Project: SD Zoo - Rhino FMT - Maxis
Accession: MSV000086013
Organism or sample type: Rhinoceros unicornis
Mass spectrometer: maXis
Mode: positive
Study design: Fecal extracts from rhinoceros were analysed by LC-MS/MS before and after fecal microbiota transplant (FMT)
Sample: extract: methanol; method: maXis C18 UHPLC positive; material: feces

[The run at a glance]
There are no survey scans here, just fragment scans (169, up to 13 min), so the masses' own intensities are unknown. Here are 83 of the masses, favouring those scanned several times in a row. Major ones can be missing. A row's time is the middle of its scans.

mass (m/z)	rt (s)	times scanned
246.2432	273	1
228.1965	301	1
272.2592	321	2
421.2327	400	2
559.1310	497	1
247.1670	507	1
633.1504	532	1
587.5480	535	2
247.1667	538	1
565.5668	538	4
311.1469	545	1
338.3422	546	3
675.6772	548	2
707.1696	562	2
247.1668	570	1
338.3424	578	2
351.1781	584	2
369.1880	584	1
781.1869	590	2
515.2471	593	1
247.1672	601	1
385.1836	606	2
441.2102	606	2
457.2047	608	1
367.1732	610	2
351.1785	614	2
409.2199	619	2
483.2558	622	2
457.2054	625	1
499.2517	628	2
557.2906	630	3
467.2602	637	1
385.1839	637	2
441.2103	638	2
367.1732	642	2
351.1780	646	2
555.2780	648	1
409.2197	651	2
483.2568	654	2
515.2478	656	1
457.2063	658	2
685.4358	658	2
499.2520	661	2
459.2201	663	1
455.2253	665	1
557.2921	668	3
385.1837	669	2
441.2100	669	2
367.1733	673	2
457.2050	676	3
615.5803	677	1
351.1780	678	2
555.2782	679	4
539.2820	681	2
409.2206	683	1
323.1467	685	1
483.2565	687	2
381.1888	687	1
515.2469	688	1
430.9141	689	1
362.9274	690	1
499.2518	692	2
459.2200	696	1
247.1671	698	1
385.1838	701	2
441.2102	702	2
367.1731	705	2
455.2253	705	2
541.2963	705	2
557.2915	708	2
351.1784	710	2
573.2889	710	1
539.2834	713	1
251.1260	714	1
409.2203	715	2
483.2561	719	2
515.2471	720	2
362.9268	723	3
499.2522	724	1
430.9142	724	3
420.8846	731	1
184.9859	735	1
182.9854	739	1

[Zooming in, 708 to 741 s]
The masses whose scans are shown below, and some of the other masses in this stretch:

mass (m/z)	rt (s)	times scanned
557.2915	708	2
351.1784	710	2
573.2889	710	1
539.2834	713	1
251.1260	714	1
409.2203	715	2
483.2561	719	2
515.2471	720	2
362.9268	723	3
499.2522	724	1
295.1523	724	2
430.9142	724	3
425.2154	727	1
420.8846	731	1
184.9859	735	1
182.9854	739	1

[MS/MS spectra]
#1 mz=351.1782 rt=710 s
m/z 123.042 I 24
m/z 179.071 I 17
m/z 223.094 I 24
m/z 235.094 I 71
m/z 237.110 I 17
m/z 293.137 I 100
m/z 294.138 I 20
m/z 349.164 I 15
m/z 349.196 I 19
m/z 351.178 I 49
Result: Likely formula C17H28O6 ([M+Na]+, ion C17H28NaO6+).
Peak formulas, by exact mass:
351.178 C17H28NaO6+ precursor
235.094 C11H16NaO4+ loss of C6H12O2

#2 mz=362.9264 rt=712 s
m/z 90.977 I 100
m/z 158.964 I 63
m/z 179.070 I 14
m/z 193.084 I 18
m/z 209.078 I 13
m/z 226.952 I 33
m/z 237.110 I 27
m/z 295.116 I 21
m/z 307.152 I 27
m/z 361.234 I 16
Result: Likely salt cluster ion. This scan alone may not settle the call.

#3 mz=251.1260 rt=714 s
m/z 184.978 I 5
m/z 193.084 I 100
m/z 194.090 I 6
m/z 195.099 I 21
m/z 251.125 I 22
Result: Likely formula C12H20O4 ([M+Na]+, ion C12H20NaO4+).

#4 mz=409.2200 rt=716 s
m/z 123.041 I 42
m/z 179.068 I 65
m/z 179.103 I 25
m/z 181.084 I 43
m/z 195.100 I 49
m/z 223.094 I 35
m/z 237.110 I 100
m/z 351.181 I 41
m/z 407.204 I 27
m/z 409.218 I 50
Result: Tentative composition C20H34NaO7+. This spectrum alone may not be enough to confirm it.

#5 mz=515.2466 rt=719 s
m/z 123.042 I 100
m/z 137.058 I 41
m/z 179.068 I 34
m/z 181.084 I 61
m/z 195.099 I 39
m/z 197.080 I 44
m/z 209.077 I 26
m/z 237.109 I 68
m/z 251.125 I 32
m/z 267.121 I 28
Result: Tentative composition C21H35N6O9+. This spectrum alone may not be enough to confirm it.

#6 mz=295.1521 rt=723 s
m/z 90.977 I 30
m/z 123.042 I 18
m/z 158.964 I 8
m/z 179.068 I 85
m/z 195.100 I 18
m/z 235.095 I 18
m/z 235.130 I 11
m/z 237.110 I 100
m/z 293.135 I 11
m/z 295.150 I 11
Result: Tentative composition C14H24NaO5+.
Peak formulas, by exact mass:
235.095 C11H16NaO4+ loss of C3H8O
Ranked candidates for C14H24O5 [M+Na]+:
1,2-bis[(4S)-2,2-dimethyl-1,3-dioxolan-4-yl]but-3-en-2-ol, C=CC(O)(CC1COC(C)(C)O1)C1COC(C)(C)O1 0.16
something else 0.84

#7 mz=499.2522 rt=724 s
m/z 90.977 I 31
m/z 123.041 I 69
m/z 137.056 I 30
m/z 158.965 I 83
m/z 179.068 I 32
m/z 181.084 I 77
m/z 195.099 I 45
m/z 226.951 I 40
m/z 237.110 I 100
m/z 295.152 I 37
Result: Tentative composition C23H40NaO10+. This scan alone may not settle the call.

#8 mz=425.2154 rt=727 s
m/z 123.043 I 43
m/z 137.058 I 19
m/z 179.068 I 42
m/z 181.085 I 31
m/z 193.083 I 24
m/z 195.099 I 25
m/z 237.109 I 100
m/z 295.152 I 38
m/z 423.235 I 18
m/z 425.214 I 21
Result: Likely formula C20H34O8 ([M+Na]+, ion C20H34NaO8+).

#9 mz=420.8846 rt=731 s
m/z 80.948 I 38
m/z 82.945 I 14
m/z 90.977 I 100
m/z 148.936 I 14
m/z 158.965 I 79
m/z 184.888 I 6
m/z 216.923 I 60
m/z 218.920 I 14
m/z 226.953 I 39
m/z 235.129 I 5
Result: Likely inorganic or metal-containing ion.

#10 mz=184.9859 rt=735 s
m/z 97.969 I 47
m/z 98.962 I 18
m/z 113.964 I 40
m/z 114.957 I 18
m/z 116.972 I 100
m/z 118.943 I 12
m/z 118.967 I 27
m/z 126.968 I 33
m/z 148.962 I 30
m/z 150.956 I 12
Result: Likely inorganic or metal-containing ion.

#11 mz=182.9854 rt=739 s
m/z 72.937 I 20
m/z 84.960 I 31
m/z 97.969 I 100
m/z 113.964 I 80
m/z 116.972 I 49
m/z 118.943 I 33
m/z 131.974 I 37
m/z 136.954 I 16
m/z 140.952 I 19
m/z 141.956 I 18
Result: Likely inorganic or metal-containing ion.

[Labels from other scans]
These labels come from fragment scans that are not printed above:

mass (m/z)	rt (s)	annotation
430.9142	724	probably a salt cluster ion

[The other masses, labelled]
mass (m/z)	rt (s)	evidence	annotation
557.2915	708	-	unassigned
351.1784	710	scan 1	probably C17H28O6 [M+Na]+
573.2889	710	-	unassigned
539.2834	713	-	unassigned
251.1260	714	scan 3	probably C12H20O4 [M+Na]+
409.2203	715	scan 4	tentatively C20H34NaO7+
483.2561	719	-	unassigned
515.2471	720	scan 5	tentatively C21H35N6O9+
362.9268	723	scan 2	probably a salt cluster ion
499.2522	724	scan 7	tentatively C23H40NaO10+
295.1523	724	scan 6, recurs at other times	tentatively C14H24NaO5+ (perhaps background, or a peak's tail)
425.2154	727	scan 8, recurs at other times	probably C20H34O8 [M+Na]+ (perhaps background, or a peak's tail)
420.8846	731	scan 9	probably an inorganic or metal-containing ion
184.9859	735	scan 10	probably an inorganic or metal-containing ion
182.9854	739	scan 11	probably an inorganic or metal-containing ion